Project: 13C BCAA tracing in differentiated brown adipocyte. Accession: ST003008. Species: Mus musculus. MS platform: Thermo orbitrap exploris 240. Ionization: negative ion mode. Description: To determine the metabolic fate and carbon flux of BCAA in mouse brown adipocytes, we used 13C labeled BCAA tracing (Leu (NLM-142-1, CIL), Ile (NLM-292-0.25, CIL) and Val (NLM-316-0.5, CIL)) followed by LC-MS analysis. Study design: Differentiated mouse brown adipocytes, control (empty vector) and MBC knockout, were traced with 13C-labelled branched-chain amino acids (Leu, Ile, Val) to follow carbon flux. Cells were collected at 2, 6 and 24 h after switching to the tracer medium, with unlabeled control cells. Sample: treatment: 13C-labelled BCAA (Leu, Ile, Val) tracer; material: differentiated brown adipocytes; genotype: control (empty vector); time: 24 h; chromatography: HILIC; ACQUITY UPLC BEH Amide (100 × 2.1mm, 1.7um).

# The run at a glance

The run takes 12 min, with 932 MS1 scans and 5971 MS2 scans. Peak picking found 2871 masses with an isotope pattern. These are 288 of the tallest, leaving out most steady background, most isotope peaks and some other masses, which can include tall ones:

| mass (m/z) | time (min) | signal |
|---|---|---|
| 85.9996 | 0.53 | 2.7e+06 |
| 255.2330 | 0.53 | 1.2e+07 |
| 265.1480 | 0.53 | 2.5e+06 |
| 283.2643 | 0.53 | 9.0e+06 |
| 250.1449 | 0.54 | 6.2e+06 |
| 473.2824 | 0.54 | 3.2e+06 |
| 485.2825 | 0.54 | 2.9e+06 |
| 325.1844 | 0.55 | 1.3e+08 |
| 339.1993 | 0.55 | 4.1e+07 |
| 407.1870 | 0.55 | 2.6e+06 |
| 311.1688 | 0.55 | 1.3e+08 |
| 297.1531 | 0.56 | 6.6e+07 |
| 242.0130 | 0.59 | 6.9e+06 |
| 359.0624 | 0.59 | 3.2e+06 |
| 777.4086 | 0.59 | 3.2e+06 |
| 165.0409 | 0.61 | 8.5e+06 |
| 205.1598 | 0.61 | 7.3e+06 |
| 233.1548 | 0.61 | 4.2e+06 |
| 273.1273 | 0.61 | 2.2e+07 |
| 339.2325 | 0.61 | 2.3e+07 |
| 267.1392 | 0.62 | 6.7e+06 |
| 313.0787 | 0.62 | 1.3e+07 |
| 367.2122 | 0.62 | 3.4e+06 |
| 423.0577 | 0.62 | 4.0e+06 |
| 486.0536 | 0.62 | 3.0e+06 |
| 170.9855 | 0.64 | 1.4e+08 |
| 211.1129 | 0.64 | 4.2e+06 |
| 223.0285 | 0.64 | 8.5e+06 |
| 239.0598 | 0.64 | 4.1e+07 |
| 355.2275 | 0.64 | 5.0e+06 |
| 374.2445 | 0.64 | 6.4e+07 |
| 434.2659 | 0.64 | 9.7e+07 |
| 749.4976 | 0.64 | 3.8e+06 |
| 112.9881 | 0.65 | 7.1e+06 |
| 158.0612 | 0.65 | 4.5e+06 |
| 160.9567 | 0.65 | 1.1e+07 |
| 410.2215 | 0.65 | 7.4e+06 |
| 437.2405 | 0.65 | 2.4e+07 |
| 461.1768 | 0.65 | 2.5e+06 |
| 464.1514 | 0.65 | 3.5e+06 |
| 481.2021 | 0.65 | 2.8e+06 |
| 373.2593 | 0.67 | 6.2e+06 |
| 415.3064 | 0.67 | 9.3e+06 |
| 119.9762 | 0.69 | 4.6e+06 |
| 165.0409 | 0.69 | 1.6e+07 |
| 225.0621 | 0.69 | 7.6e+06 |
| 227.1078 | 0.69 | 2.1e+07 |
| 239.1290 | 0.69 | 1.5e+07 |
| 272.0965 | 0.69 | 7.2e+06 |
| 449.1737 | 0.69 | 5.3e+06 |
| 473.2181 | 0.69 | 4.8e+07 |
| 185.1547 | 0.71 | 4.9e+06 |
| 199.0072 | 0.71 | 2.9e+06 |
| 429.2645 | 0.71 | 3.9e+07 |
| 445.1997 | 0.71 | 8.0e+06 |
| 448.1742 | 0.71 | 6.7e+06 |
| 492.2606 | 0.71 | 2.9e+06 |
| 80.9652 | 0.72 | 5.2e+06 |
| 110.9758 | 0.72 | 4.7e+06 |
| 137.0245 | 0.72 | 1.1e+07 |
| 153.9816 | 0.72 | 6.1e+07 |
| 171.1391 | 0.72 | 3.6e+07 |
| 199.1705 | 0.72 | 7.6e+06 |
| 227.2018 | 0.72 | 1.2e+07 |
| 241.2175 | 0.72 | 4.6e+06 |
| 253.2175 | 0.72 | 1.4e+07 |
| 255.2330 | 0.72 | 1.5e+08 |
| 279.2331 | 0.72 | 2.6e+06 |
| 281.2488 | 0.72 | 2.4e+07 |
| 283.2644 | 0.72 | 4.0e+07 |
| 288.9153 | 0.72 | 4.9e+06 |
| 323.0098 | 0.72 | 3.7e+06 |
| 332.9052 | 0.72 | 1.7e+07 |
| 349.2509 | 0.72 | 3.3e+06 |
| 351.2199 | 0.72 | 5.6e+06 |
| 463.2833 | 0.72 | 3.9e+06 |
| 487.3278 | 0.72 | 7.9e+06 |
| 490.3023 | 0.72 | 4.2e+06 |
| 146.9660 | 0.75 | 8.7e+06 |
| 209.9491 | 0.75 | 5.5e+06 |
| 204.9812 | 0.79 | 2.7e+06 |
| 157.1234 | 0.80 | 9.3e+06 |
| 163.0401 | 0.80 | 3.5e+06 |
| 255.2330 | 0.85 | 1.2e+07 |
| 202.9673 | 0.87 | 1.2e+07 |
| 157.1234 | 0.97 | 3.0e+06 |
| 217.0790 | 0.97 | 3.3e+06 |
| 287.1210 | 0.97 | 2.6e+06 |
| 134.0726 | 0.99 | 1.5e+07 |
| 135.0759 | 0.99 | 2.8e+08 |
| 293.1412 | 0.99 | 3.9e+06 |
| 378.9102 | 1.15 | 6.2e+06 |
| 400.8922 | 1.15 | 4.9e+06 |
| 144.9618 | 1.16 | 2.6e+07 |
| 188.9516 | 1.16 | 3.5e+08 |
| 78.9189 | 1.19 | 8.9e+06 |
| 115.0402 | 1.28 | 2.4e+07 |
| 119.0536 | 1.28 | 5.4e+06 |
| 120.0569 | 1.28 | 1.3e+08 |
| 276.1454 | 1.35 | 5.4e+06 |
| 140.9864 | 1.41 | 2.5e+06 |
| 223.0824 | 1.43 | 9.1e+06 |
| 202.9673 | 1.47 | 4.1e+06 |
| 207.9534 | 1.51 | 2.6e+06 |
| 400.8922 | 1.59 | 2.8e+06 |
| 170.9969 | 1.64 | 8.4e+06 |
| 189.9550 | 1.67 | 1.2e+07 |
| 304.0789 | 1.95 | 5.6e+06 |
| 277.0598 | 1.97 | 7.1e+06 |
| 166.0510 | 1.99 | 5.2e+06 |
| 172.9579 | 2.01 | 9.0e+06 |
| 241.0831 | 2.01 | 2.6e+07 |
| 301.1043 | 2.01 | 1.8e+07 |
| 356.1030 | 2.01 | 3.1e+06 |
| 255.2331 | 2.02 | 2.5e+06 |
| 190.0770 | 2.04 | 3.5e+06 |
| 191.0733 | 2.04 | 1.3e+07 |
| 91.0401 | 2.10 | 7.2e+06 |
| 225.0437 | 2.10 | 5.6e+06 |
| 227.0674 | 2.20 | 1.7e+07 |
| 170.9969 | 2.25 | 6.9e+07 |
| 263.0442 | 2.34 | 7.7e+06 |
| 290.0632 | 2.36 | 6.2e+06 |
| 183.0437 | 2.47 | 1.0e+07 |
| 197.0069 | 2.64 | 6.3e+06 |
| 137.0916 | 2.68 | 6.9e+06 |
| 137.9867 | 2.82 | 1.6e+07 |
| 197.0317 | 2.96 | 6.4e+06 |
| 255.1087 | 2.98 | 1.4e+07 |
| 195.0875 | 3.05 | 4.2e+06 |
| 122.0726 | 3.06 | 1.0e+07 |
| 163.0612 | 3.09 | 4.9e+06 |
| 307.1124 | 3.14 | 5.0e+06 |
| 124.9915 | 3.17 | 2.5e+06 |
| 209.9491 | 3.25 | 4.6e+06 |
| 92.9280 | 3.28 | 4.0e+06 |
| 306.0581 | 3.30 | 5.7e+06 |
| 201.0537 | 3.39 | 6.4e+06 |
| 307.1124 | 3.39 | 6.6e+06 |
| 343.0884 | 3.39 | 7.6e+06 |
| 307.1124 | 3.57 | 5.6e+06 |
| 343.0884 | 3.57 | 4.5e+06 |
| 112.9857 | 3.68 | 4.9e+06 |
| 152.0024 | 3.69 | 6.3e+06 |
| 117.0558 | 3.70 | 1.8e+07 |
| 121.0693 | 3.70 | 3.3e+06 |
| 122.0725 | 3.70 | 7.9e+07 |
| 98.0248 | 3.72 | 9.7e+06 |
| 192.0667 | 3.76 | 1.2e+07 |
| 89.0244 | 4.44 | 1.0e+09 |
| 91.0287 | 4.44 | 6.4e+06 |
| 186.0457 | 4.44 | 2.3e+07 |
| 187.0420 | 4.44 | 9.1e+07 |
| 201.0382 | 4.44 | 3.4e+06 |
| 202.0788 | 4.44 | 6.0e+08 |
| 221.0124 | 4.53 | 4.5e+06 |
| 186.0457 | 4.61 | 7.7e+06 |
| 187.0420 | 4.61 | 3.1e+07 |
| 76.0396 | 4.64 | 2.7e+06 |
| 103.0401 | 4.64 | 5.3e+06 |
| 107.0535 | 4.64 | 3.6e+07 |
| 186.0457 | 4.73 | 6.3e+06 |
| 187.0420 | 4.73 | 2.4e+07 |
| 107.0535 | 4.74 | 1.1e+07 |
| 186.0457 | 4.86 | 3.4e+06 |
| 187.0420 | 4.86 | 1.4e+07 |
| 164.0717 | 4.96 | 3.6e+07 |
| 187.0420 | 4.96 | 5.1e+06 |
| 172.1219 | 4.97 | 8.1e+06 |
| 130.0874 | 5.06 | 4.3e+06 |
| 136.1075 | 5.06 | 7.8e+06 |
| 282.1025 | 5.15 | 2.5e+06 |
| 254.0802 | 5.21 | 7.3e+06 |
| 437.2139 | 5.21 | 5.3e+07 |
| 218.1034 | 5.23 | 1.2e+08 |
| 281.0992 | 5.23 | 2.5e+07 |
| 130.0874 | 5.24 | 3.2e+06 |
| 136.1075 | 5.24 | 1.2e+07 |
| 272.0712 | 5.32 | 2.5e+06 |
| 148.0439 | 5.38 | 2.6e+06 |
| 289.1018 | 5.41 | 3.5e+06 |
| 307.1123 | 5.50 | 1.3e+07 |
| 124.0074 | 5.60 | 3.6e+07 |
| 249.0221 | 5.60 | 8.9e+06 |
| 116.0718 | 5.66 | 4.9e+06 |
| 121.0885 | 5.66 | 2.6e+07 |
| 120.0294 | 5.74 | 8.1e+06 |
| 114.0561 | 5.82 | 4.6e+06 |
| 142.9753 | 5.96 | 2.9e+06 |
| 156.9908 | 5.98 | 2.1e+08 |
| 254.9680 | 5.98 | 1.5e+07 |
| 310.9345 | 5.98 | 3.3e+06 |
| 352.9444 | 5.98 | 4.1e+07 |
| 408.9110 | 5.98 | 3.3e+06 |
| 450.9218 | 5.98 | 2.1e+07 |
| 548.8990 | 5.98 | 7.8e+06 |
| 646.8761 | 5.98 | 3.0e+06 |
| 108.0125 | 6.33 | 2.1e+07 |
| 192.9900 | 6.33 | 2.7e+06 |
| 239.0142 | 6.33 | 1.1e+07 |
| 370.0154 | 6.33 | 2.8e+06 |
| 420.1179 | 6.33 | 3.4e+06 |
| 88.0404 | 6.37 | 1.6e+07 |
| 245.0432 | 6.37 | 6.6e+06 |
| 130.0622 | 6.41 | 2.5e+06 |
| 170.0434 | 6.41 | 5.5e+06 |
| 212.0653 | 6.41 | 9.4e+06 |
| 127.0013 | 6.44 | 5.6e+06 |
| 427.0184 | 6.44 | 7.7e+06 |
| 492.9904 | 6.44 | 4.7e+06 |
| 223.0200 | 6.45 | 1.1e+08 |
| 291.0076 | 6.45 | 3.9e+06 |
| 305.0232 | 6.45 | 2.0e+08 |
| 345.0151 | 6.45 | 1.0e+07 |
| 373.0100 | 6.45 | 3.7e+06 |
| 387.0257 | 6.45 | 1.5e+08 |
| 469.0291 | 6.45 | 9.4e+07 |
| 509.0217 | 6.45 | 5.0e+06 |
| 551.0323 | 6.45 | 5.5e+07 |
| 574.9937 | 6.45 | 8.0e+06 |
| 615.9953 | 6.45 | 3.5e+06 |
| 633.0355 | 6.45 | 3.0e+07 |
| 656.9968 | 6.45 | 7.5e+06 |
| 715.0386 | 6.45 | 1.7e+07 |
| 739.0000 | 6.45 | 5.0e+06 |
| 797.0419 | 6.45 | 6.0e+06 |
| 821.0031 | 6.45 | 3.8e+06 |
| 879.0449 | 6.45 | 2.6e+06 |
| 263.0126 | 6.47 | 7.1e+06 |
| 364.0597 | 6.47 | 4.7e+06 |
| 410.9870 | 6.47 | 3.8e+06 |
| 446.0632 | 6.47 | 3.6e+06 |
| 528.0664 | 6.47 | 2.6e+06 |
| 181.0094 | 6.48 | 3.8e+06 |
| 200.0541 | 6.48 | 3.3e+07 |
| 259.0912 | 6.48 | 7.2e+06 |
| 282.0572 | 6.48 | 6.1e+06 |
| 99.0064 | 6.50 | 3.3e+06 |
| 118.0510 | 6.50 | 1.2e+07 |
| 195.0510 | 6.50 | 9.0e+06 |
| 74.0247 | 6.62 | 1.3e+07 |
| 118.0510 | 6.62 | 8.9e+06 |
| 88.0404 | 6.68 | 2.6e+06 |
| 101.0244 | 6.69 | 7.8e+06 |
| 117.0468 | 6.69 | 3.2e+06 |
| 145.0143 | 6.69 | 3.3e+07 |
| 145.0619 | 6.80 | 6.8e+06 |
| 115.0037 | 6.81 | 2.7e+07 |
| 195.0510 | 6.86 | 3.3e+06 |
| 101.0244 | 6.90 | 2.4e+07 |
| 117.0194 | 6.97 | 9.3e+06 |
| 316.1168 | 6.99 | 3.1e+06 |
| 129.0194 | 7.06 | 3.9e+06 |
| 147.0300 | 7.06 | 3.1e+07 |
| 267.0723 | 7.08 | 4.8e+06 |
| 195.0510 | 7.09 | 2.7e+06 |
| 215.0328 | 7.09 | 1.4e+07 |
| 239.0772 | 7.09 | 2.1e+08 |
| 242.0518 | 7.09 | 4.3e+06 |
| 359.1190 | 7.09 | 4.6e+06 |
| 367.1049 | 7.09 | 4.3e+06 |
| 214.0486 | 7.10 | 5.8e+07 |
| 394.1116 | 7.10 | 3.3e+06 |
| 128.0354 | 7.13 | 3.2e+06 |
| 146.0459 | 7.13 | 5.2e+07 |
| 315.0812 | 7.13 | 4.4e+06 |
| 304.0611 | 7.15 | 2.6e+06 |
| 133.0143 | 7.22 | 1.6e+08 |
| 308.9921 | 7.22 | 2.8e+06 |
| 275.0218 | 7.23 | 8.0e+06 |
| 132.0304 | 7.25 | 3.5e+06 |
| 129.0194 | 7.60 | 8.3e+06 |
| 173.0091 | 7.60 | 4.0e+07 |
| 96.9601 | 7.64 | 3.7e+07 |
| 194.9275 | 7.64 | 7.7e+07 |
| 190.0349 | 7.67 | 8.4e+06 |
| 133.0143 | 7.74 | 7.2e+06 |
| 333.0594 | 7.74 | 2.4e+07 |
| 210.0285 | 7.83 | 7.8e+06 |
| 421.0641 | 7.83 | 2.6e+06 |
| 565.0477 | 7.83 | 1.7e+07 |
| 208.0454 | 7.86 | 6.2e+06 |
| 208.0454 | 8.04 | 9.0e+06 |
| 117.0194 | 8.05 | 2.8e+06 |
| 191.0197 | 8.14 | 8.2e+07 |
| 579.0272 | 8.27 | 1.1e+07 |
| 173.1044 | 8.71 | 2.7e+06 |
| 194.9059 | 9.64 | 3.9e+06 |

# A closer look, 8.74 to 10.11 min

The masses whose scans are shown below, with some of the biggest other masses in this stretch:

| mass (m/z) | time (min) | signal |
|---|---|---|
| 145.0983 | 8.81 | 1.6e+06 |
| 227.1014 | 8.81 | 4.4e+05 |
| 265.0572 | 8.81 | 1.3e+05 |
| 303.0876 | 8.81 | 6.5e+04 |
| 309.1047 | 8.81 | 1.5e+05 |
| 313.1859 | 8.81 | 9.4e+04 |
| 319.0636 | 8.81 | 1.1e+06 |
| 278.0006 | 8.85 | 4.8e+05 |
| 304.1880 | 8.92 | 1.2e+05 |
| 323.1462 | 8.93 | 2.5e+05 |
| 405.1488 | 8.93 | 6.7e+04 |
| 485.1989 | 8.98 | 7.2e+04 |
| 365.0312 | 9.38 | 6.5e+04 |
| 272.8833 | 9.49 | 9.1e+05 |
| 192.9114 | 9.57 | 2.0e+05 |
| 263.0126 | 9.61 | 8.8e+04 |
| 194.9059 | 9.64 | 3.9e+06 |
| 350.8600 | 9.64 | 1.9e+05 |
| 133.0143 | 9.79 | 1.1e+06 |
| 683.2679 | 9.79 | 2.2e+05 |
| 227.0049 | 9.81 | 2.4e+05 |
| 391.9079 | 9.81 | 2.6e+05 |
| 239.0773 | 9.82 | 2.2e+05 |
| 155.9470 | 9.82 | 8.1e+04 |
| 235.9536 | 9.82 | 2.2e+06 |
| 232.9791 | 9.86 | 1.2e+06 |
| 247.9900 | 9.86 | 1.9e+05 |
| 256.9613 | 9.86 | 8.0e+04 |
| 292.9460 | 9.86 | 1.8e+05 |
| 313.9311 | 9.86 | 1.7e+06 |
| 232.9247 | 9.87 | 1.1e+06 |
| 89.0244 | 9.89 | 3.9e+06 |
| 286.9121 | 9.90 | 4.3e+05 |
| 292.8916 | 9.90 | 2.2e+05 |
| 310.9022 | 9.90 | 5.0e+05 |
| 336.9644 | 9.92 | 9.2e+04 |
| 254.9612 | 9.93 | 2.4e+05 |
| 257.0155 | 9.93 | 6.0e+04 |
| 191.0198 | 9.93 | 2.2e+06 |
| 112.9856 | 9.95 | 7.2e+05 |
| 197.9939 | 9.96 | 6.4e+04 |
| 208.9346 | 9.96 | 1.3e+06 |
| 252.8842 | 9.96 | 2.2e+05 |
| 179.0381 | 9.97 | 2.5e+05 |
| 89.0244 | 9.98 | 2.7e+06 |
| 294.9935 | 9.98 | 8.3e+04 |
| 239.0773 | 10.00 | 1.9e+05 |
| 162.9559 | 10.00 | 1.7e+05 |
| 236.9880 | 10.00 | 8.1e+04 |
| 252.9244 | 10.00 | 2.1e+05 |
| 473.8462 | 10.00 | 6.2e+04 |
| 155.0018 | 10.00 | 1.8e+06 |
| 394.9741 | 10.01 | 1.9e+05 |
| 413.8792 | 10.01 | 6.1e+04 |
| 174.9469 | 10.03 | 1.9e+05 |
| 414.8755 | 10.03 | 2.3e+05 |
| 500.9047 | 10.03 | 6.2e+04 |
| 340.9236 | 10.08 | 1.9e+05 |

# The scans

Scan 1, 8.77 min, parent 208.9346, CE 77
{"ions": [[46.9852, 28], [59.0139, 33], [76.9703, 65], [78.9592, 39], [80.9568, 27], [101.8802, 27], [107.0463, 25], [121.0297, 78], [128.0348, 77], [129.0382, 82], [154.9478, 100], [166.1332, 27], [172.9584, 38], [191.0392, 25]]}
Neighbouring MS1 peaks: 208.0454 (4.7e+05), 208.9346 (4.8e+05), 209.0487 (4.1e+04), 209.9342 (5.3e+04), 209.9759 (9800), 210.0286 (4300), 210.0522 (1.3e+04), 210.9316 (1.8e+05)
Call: Likely inorganic or metal-containing ion. A better scan would help confirm this. (p = 0.78)

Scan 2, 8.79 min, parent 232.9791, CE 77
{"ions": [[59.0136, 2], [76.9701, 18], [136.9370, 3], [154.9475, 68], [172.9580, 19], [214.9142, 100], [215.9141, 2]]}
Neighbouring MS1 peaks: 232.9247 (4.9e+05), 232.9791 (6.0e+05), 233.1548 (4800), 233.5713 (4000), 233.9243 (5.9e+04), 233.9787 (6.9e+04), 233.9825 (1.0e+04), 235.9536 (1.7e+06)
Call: Likely inorganic or metal-containing ion. (p = 0.80)

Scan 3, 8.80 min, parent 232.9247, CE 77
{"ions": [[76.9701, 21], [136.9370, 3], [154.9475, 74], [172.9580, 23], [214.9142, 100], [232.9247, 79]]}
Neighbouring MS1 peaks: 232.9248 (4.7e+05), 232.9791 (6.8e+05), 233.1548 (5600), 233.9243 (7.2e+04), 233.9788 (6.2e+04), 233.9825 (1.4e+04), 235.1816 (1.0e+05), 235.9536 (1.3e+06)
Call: Likely inorganic or metal-containing ion. (p = 0.80) The spectrum may be mixed.

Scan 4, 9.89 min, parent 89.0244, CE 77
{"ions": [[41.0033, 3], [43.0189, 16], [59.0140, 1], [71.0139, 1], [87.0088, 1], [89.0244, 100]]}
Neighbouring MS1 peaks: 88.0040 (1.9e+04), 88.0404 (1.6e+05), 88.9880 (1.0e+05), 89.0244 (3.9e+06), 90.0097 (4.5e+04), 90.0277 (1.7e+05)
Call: The ion is C3H5O3-. (p = 1.00).
Peak formulas, by exact mass: 89.0244: precursor; 71.0139: C3H3O2- (H2O lost); 59.0140: C2H3O2- (CH2O lost); 43.0189: C2H3O- (CH2O2 lost); 41.0033: C2HO- (CH4O2 lost)

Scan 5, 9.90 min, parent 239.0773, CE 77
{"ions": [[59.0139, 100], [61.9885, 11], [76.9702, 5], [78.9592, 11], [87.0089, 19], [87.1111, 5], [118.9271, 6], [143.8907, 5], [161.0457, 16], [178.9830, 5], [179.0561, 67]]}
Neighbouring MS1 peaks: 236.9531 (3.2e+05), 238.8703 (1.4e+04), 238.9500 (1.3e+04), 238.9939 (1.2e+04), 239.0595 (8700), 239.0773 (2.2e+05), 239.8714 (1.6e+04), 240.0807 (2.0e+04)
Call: The ion is C8H15O8-. (p = 1.00).
Peak formulas, by exact mass: 179.0561: C6H11O6- (C2H4O2 lost); 161.0457: C6H9O5- (C2H6O3 lost); 87.0089: C3H3O3-; 59.0139: C2H3O2-

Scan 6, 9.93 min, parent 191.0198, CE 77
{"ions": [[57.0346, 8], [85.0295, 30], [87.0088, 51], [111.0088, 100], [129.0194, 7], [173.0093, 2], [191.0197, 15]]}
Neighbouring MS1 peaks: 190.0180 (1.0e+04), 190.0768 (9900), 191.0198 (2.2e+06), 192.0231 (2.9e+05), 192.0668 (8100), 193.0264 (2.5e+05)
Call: C6H8O7, seen as [M-H]-. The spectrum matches Citric acid, O=C(O)CC(O)(CC(=O)O)C(=O)O (MSI level 2). (Organic acids and derivatives > Carboxylic acids and derivatives).
Peak formulas, by exact mass: 191.0197: precursor; 173.0093: C6H5O6- (H2O lost); 129.0194: C5H5O4- (CH2O3 lost); 111.0088: C5H3O3- (CH4O4 lost); 87.0088: C3H3O3-; 85.0295: C4H5O2-; 57.0346: C3H5O-

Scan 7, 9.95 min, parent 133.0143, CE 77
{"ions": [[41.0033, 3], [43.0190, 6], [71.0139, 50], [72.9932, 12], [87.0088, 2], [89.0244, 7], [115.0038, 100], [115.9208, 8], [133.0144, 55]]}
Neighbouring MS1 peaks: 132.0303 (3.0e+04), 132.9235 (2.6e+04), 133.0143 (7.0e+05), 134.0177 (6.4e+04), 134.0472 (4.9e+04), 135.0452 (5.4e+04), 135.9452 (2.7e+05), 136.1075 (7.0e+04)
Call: Neutral formula C4H6O5 ([M-H]-); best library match Malic acid, SMILES O=C(O)C(O)CC(=O)O. Regioisomers cannot be ruled out by MS2.
Peak formulas, by exact mass: 133.0144: precursor; 115.0038: C4H3O4- (H2O lost); 89.0244: C3H5O3- (CO2 lost); 87.0088: C3H3O3- (CH2O2 lost); 72.9932: C2HO3- (C2H4O2 lost); 71.0139: C3H3O2- (CH2O3 lost); 43.0190: C2H3O- (C2H2O4 lost); 41.0033: C2HO- (C2H4O4 lost)

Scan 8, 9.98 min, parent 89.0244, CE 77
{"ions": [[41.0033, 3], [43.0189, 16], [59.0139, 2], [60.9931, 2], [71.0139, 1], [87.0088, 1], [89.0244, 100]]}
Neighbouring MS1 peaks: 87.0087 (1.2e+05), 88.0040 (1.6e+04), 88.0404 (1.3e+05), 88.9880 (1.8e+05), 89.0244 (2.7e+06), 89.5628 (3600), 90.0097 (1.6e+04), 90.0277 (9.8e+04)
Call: The ion is C3H5O3-. (p = 1.00).
Peak formulas, by exact mass: 89.0244: precursor; 71.0139: C3H3O2- (H2O lost); 60.9931: CHO3- (C2H4 lost); 59.0139: C2H3O2- (CH2O lost); 43.0189: C2H3O- (CH2O2 lost); 41.0033: C2HO- (CH4O2 lost)

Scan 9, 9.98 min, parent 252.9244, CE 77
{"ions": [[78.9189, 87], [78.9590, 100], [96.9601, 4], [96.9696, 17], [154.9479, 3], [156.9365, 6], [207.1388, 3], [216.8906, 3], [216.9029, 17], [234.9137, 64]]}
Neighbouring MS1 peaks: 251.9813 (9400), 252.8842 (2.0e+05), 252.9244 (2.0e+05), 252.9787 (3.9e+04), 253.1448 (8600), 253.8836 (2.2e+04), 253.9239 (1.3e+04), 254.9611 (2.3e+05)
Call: Likely inorganic or metal-containing ion. (p = 0.80) The spectrum may be mixed.

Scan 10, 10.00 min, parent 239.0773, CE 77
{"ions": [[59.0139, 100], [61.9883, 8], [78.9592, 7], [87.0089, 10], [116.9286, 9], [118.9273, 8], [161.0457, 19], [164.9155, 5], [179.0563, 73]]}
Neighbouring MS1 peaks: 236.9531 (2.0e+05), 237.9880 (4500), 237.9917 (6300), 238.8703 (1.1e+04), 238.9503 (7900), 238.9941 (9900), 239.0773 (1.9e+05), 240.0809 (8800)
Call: The ion is C8H15O8-. (p = 1.00). Likely class: Organooxygen compounds.
Peak formulas, by exact mass: 179.0563: C6H11O6- (C2H4O2 lost); 161.0457: C6H9O5- (C2H6O3 lost); 87.0089: C3H3O3-; 59.0139: C2H3O2-

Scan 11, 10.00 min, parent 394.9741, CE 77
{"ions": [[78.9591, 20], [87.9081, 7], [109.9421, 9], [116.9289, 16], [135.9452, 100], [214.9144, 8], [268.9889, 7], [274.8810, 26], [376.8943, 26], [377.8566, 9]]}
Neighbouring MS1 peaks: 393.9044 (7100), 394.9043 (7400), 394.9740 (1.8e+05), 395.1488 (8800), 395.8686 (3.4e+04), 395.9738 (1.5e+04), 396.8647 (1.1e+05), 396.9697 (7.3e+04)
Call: Likely inorganic or metal-containing ion. (p = 0.80)

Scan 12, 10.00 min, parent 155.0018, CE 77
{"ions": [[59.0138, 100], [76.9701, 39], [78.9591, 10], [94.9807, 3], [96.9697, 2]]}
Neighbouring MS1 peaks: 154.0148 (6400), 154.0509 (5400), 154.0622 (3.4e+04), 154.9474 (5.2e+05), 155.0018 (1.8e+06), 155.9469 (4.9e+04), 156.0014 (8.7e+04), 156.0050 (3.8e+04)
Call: Likely inorganic or metal-containing ion. A better scan would help confirm this. (p = 0.78)

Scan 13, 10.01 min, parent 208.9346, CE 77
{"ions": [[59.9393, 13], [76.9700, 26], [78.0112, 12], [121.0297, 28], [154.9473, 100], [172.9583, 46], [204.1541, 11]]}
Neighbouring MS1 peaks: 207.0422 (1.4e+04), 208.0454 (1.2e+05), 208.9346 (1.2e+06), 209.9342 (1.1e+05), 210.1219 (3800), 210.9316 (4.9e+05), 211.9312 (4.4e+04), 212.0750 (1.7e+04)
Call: Likely inorganic or metal-containing ion. (p = 0.80)

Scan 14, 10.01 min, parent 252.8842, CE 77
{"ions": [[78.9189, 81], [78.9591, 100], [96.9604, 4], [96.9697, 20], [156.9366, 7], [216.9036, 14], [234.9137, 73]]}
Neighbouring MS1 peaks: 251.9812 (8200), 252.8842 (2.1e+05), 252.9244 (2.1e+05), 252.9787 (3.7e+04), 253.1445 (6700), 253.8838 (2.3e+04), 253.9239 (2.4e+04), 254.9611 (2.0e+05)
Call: Likely inorganic or metal-containing ion. (p = 0.80) The spectrum may be mixed.

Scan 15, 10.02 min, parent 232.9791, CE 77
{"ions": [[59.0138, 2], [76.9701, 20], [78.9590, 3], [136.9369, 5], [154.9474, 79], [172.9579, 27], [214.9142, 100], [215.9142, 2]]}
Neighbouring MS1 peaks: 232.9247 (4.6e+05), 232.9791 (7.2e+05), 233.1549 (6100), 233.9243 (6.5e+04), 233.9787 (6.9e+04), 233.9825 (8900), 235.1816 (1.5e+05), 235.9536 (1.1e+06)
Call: Likely inorganic or metal-containing ion. (p = 0.80)

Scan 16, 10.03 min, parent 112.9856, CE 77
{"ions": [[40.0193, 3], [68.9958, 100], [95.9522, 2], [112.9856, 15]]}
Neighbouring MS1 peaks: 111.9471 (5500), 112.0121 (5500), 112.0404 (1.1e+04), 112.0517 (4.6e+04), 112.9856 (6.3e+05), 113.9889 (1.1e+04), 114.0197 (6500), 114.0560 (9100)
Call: Likely Trifluoroacetic acid, O=C(O)C(F)(F)F (C2HF3O2, [M-H]-). (p = 0.82).
Peak formulas, by exact mass: 112.9856: precursor; 68.9958: CF3- (CO2 lost)
Possible structures for C2HF3O2 [M-H]- (probability): Trifluoroacetic acid, O=C(O)C(F)(F)F, p=82%; something else, p=18%

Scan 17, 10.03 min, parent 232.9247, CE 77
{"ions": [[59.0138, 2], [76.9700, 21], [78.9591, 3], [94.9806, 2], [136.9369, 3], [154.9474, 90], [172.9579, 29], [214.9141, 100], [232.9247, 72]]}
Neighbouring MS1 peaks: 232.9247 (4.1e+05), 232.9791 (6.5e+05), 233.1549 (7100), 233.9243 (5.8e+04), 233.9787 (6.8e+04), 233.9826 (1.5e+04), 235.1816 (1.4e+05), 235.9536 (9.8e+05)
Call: Likely inorganic or metal-containing ion. (p = 0.80) The spectrum may be mixed.

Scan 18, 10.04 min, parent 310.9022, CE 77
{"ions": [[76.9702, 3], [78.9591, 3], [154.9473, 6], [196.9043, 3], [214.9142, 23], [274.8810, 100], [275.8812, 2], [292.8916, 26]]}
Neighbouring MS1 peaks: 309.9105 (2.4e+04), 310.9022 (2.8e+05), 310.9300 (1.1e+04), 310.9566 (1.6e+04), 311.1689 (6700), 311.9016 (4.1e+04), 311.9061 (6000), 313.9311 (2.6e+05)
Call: Likely inorganic or metal-containing ion. (p = 0.80)

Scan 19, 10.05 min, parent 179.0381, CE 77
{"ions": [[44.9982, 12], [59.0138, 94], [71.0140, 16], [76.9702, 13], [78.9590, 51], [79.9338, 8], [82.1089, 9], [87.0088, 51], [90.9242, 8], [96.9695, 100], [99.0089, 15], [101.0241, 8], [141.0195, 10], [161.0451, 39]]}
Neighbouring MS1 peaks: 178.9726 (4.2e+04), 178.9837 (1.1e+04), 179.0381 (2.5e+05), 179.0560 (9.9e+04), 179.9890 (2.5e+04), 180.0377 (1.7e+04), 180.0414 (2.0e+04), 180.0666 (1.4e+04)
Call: Small ions: 101.0241 C4H5O3-, 87.0088 C3H3O3-, 71.0140 C3H3O2-, 59.0138 C2H3O2-. Formula: undetermined. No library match.

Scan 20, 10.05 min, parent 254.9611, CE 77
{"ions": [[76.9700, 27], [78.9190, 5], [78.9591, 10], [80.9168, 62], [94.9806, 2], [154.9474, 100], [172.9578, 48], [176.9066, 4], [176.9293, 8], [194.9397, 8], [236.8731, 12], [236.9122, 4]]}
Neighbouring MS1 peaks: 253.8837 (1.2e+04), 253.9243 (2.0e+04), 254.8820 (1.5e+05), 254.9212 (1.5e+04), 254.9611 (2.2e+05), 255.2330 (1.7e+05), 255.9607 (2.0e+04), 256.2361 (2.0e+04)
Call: Likely inorganic or metal-containing ion. (p = 0.80) The spectrum may be mixed.

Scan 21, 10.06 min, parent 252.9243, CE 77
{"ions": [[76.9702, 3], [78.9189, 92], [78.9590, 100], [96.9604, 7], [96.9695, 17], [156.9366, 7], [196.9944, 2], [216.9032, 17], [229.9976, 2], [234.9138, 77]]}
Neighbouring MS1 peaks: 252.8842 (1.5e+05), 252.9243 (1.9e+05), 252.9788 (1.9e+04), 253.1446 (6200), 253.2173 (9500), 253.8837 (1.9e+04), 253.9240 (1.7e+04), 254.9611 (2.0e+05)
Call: Likely inorganic or metal-containing ion. (p = 0.80) The spectrum may be mixed.

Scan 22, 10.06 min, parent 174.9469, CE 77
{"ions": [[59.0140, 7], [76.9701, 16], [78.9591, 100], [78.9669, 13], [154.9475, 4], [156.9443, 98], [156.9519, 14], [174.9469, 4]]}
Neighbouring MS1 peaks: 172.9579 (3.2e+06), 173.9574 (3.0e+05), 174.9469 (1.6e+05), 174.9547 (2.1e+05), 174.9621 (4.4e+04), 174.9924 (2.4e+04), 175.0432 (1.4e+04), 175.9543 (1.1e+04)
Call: Likely inorganic or metal-containing ion. (p = 0.80) The spectrum may be mixed.

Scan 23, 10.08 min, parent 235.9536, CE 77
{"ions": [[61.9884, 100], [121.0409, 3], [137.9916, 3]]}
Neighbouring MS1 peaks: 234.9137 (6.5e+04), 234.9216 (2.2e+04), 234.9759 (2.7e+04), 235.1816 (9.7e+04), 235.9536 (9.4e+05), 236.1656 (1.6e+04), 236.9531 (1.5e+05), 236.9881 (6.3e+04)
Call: Ranked ion formulas (unconfirmed): C5H3ClN3O4S- 0.21. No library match.

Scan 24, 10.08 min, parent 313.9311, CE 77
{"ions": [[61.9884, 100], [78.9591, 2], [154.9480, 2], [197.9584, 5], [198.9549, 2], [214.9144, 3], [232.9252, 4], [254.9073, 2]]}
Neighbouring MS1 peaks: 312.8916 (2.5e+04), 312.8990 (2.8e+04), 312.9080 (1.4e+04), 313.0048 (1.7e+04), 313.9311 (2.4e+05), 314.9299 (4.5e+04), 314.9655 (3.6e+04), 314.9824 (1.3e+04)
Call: Likely inorganic or metal-containing ion. A better scan would help confirm this. (p = 0.78)

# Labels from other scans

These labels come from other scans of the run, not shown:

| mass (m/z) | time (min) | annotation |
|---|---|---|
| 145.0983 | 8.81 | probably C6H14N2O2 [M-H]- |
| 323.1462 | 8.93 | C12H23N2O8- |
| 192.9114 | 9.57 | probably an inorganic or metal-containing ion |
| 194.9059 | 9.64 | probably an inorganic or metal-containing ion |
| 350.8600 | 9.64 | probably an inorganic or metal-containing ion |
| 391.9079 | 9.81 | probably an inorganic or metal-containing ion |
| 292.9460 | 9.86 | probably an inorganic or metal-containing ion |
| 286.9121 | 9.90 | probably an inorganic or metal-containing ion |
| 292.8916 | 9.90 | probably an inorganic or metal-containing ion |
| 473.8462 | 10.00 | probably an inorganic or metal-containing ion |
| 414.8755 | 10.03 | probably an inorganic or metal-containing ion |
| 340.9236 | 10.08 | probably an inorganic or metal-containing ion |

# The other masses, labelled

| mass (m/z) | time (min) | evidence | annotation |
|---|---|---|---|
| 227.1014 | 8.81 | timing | probably [M-H+CH3COONa]- of the molecule that gives 145.0983 (C6H14N2O2) |
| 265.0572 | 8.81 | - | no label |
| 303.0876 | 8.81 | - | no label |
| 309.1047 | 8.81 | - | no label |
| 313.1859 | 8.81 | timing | probably [2M+Na-2H]- of the molecule that gives 145.0983 (C6H14N2O2) |
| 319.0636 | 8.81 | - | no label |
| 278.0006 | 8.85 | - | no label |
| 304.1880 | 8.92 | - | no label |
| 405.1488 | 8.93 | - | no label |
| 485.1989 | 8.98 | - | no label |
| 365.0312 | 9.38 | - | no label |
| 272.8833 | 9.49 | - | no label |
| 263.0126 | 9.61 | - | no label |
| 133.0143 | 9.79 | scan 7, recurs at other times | putatively Malic acid, C4H6O5 [M-H]- (perhaps background, or a peak's tail) |
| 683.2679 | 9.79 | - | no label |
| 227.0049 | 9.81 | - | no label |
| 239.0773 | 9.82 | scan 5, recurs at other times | C8H15O8- (perhaps background, or a peak's tail) |
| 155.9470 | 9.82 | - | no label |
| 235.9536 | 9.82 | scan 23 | no label |
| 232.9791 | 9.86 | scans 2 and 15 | probably an inorganic or metal-containing ion |
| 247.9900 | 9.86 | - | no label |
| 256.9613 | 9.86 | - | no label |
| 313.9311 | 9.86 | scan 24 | probably an inorganic or metal-containing ion |
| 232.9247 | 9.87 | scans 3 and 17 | probably an inorganic or metal-containing ion |
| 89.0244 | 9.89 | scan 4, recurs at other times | C3H5O3- (perhaps background, or a peak's tail) |
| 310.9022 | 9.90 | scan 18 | probably an inorganic or metal-containing ion |
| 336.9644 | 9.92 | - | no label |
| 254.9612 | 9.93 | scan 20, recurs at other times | probably an inorganic or metal-containing ion (perhaps background, or a peak's tail) |
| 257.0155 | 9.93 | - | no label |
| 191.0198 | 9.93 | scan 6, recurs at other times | putatively Citric acid, C6H8O7 [M-H]- (perhaps background, or a peak's tail) |
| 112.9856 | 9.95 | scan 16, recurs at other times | likely Trifluoroacetic acid, C2HF3O2 [M-H]-, usually a lab contaminant (perhaps background, or a peak's tail) |
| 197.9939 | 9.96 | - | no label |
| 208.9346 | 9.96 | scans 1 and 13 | probably an inorganic or metal-containing ion |
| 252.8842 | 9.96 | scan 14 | probably an inorganic or metal-containing ion |
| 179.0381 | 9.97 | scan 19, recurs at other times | no label (perhaps background, or a peak's tail) |
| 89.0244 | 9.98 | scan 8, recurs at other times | C3H5O3- (perhaps background, or a peak's tail) |
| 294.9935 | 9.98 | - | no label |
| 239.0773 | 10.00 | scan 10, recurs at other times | C8H15O8- (perhaps background, or a peak's tail) |
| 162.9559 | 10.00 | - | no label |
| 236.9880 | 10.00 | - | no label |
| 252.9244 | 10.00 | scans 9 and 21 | probably an inorganic or metal-containing ion |
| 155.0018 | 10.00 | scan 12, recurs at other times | probably an inorganic or metal-containing ion (perhaps background, or a peak's tail) |
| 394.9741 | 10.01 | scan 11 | probably an inorganic or metal-containing ion |
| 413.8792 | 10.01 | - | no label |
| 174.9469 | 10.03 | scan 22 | probably an inorganic or metal-containing ion |
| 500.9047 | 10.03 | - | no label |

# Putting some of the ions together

- At 8.81 min, 3 masses probably come from one molecule, C6H14N2O2: 145.0983 [M-H]-, 227.1014 [M-H+CH3COONa]- and 313.1859 [2M+Na-2H]-.